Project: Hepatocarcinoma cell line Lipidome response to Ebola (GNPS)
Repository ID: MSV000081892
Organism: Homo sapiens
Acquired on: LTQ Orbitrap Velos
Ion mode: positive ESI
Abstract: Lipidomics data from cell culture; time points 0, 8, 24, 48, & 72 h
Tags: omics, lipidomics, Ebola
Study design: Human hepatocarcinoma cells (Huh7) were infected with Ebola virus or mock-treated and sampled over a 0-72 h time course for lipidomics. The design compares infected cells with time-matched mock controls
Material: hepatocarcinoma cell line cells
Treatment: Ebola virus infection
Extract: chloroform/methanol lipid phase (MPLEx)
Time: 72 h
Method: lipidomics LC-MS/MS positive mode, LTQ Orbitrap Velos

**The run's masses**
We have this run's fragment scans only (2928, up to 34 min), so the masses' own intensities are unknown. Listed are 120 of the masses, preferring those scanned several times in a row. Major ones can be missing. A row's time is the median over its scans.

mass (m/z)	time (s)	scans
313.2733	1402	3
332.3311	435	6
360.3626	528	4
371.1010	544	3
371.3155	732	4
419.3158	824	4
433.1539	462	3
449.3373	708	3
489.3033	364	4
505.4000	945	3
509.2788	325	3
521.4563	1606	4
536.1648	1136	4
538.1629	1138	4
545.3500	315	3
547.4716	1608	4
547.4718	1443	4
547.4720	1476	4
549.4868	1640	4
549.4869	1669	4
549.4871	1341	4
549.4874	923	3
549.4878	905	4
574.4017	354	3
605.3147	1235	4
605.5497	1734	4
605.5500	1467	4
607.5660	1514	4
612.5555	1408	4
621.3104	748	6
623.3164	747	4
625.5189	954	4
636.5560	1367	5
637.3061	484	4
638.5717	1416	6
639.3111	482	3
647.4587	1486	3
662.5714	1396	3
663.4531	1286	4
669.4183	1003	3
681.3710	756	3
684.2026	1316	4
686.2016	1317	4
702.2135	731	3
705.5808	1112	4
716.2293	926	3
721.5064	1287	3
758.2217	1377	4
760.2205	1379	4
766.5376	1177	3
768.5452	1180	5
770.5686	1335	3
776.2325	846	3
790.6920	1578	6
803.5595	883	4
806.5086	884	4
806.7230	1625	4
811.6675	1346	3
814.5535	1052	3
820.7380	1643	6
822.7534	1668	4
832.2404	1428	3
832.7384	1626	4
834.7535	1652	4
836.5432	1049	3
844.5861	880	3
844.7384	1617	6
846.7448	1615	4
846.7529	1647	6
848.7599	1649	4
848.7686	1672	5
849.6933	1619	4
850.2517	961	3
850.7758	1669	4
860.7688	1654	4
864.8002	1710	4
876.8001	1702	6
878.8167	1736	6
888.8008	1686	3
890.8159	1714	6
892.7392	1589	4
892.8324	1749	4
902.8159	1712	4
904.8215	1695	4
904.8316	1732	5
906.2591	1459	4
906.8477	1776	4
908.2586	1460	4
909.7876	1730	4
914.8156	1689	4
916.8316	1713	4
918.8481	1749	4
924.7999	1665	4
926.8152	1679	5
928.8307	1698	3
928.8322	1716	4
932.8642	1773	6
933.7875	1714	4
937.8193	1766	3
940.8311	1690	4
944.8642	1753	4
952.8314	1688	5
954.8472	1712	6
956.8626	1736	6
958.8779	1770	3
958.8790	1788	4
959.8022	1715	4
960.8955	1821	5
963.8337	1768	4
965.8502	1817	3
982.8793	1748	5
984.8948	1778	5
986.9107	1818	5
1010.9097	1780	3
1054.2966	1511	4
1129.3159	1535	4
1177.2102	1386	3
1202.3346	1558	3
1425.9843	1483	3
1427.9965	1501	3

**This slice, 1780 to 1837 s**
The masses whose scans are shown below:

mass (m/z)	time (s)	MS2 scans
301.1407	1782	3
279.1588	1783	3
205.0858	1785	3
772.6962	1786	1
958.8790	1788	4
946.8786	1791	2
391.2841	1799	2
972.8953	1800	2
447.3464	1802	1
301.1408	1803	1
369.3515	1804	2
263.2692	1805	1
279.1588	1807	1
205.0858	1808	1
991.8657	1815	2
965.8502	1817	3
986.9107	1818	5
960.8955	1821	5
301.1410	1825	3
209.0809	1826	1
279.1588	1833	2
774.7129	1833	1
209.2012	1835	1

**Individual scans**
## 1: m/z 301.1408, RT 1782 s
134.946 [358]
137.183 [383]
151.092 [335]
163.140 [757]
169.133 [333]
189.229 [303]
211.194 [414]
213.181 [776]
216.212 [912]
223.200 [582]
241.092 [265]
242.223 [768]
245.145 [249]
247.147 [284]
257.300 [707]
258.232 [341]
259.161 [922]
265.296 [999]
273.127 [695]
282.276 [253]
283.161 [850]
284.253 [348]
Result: Best ion formula, uncertain: C16H22NaO4+. This scan alone may not settle the call. Much of the strong signal is not assigned to this ion.

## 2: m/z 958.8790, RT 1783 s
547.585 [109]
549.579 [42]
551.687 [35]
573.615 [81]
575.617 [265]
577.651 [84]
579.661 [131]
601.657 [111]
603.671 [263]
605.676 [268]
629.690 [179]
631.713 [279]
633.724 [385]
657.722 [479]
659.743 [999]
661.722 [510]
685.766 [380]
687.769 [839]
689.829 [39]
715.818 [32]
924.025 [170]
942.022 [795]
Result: Best ion formula, uncertain: C61H116NO6+. This scan alone may not settle the call.

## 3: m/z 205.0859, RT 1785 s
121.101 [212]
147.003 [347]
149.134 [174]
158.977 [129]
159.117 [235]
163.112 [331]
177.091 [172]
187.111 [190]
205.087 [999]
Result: Best ion formula, uncertain: C12H13O3+. This scan alone may not settle the call.

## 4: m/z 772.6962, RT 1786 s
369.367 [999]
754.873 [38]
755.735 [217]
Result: Best ion formula, uncertain: C53H90NO2+. Much of the strong signal is not assigned to this ion.

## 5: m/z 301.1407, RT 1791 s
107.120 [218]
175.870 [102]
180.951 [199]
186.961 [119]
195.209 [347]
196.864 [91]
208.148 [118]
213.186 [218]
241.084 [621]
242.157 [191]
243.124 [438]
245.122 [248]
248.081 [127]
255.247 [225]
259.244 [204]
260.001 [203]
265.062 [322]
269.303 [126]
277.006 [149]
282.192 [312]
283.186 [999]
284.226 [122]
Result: Best ion formula, uncertain: C16H22NaO4+. This scan alone may not settle the call. Much of the strong signal is not assigned to this ion.

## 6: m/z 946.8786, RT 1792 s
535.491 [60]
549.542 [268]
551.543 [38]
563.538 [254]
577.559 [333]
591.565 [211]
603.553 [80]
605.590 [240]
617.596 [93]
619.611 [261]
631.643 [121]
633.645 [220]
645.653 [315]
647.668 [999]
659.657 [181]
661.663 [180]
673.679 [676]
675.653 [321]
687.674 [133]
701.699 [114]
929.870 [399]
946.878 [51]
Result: Best ion formula, uncertain: C60H116NO6+.

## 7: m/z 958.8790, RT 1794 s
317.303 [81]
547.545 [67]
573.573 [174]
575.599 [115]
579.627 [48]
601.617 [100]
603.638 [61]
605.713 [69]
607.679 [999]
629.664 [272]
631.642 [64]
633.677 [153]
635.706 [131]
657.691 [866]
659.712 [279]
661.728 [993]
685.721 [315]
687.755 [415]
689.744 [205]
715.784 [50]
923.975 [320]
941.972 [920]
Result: Best ion formula, uncertain: C61H116NO6+.

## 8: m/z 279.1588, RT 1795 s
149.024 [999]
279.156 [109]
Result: C16H23O4+; most likely C16H22O4 as [M+H]+. No structure assigned. Confidence 0.77.
Annotated peaks:
149.024 = C8H5O3+
Ranked candidates for C16H22O4 [M+H]+:
Diisobutyl phthalate, CC(C)COC(=O)c1ccccc1C(=O)OCC(C)C 27%
Dibutyl phthalate, CCCCOC(=O)c1ccccc1C(=O)OCCCC 8%
Octyl hydrogen phthalate, CCCCCCCCOC(=O)c1ccccc1C(=O)O 7%
something else 58%

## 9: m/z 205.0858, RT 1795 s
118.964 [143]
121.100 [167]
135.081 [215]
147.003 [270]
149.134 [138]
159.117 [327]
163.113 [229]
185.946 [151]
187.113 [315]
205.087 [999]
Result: Best ion formula, uncertain: C12H13O3+. This scan alone may not settle the call.

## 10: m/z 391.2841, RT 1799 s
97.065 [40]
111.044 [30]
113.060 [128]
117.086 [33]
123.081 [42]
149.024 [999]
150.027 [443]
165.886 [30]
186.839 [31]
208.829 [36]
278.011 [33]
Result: Tentatively Dioctyl Phthalate, CCCCCCCCOC(=O)c1ccccc1C(=O)OCCCCCCCC or a related isomer (C24H38O4, [M+H]+). Confidence 0.56. Likely class: Benzene and substituted derivatives.
Annotated peaks:
149.024 = C8H5O3+
123.081 = C8H11O+
113.060 = C6H9O2+
97.065 = C6H9O+
Ranked candidates for C24H38O4 [M+H]+:
Dioctyl Phthalate, CCCCCCCCOC(=O)c1ccccc1C(=O)OCCCCCCCC 8%
Di-n-2-propylpentylphthalate, CCCC(CCC)COC(=O)c1ccccc1C(=O)OCC(CCC)CCC 7%
Diisooctyl phthalate, CC(C)CCCCCOC(=O)c1ccccc1C(=O)OCCCCCC(C)C 6%
something else 79%

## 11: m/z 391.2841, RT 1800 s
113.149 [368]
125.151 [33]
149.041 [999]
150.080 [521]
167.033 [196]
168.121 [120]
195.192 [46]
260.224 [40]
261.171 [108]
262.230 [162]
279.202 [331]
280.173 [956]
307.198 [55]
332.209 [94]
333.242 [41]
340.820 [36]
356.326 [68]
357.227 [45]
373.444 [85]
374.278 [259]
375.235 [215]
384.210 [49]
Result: Best ion formula, uncertain: C24H39O4+. Much of the strong signal is not assigned to this ion.

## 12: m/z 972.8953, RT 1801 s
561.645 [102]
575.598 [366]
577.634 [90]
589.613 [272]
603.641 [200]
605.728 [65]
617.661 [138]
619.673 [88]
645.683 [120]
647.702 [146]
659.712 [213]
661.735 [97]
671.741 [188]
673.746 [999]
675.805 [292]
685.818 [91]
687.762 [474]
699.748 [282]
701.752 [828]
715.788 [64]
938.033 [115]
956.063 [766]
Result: Composition C62H118NO6+; not identified further.

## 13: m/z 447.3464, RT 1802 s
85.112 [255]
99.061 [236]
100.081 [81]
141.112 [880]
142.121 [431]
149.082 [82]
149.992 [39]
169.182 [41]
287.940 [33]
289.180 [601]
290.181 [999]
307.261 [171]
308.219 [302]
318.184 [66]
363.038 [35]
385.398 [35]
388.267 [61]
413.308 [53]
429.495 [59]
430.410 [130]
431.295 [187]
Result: C28H47O4+; most likely C28H46O4 as [M+H]+. No structure assigned. Much of the strong signal is not assigned to this ion.

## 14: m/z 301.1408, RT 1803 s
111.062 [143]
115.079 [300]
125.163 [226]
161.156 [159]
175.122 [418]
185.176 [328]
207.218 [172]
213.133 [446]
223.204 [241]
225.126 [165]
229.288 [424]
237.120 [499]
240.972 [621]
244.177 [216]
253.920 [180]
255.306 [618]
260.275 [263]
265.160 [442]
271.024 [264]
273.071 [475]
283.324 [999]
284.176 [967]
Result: Composition C16H22NaO4+; not identified further. This ion alone may not settle the call. Much of the strong signal is not assigned to this ion.

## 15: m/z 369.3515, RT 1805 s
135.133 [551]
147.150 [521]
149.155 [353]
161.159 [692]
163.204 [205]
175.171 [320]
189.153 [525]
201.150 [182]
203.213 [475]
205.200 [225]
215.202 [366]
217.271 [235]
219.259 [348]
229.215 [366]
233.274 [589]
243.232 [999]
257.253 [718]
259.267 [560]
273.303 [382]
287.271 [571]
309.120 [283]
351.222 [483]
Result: Composition C27H45+; not identified further. This scan alone may not settle the call. Much of the strong signal is not assigned to this ion.

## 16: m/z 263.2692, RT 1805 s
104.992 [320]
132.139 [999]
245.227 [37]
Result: Best ion formula, uncertain: C14H35N2O2+. Confidence 0.74.
Annotated peaks:
132.139 = C7H18NO+

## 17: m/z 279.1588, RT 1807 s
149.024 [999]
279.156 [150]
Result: C16H23O4+; most likely C16H22O4 as [M+H]+. No structure assigned. This scan alone may not settle the call. Confidence 0.89.
Annotated peaks:
279.156 = precursor
149.024 = C8H5O3+
Ranked candidates for C16H22O4 [M+H]+:
Diisobutyl phthalate, CC(C)COC(=O)c1ccccc1C(=O)OCC(C)C 27%
Dibutyl phthalate, CCCCOC(=O)c1ccccc1C(=O)OCCCC 7%
Octyl hydrogen phthalate, CCCCCCCCOC(=O)c1ccccc1C(=O)O 7%
2-Methyl butyl propyl phthalate, CCCOC(=O)c1ccccc1C(=O)OCC(C)CC 3%
something else 56%

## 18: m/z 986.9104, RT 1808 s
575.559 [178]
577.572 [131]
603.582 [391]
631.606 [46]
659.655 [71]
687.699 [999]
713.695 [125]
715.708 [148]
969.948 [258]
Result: Best ion formula, uncertain: C63H120NO6+. This scan alone may not settle the call.

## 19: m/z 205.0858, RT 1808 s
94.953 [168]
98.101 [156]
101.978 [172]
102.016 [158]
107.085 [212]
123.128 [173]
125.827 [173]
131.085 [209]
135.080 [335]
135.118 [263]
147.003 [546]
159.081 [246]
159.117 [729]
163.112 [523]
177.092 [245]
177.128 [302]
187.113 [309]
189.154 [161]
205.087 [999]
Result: Best ion formula, uncertain: C12H13O3+. This scan alone may not settle the call.

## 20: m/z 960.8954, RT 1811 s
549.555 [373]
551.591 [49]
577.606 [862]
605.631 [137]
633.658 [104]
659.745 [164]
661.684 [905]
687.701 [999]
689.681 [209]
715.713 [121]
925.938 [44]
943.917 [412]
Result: Composition C61H118NO6+; not identified further. This scan alone may not settle the call.

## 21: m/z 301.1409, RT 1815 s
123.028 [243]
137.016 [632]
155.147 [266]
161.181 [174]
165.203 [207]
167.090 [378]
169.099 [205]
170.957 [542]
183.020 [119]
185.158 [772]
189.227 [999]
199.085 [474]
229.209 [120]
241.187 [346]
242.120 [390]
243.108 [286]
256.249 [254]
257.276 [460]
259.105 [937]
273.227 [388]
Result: Composition C16H22NaO4+; not identified further. This ion alone may not settle the call. Much of the strong signal is not assigned to this ion.

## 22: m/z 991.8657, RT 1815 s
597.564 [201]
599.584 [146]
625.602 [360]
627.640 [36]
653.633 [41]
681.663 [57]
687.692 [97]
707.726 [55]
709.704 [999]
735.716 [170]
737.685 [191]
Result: Composition C63H116NaO6+; not identified further. This scan alone may not settle the call.

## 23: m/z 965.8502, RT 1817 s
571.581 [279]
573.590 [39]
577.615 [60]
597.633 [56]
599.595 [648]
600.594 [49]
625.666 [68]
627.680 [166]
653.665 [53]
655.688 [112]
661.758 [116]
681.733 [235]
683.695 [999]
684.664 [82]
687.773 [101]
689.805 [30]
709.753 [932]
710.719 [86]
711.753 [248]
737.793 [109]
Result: Composition C61H114NaO6+; not identified further. This scan alone may not settle the call.

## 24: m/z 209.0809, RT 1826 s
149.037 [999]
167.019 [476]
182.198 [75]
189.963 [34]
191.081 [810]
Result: Composition C11H13O4+; not identified further. This scan alone may not settle the call. Much of the strong signal is not assigned to this ion.

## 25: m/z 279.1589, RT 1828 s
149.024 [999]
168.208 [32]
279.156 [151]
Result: C16H23O4+; most likely C16H22O4 as [M+H]+. No structure assigned. Confidence 0.77.
Annotated peaks:
279.156 = precursor
149.024 = C8H5O3+
Ranked candidates for C16H22O4 [M+H]+:
Dibutyl phthalate, CCCCOC(=O)c1ccccc1C(=O)OCCCC 27%
Octyl hydrogen phthalate, CCCCCCCCOC(=O)c1ccccc1C(=O)O 7%
Diisobutyl phthalate, CC(C)COC(=O)c1ccccc1C(=O)OCC(C)C 7%
something else 59%

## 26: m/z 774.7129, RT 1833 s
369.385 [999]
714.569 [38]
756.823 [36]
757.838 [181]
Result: Best ion formula, uncertain: C53H92NO2+. This scan alone may not settle the call. Much of the strong signal is not assigned to this ion.

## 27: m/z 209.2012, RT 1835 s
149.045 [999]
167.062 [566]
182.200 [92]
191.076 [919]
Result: Reads as siloxane background ion. This scan alone may not settle the call. Confidence 0.93.

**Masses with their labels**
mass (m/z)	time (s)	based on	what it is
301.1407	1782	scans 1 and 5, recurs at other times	tentatively C16H22NaO4+ (the spectrum may be mixed) (perhaps background, or a peak's tail)
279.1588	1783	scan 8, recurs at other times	probably C16H22O4 [M+H]+ (perhaps background, or a peak's tail)
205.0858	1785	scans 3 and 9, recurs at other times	tentatively C12H13O3+ (perhaps background, or a peak's tail)
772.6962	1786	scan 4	tentatively C53H90NO2+ (the spectrum may be mixed)
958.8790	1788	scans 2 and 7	tentatively C61H116NO6+
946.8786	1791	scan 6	tentatively C60H116NO6+
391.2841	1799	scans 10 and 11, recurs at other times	tentatively Dioctyl Phthalate or an isomer, C24H38O4 [M+H]+, usually a lab contaminant (perhaps background, or a peak's tail)
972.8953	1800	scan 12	probably C62H118NO6+
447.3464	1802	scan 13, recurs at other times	probably C28H46O4 [M+H]+ (the spectrum may be mixed) (perhaps background, or a peak's tail)
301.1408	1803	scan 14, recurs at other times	probably C16H22NaO4+ (the spectrum may be mixed) (perhaps background, or a peak's tail)
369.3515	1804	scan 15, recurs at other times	probably C27H45+ (the spectrum may be mixed) (perhaps background, or a peak's tail)
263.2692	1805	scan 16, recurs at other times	tentatively C14H35N2O2+ (perhaps background, or a peak's tail)
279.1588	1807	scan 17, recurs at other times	probably C16H22O4 [M+H]+ (perhaps background, or a peak's tail)
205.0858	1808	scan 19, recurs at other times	tentatively C12H13O3+ (perhaps background, or a peak's tail)
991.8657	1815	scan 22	probably C63H116NaO6+
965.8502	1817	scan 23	probably C61H114NaO6+
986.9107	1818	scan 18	tentatively C63H120NO6+
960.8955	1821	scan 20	probably C61H118NO6+
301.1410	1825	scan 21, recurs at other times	probably C16H22NaO4+ (the spectrum may be mixed) (perhaps background, or a peak's tail)
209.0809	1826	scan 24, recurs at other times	probably C11H13O4+ (the spectrum may be mixed) (perhaps background, or a peak's tail)
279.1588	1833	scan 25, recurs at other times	probably C16H22O4 [M+H]+ (perhaps background, or a peak's tail)
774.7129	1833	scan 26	tentatively C53H92NO2+ (the spectrum may be mixed)
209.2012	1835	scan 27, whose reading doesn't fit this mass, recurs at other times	unknown (perhaps background, or a peak's tail)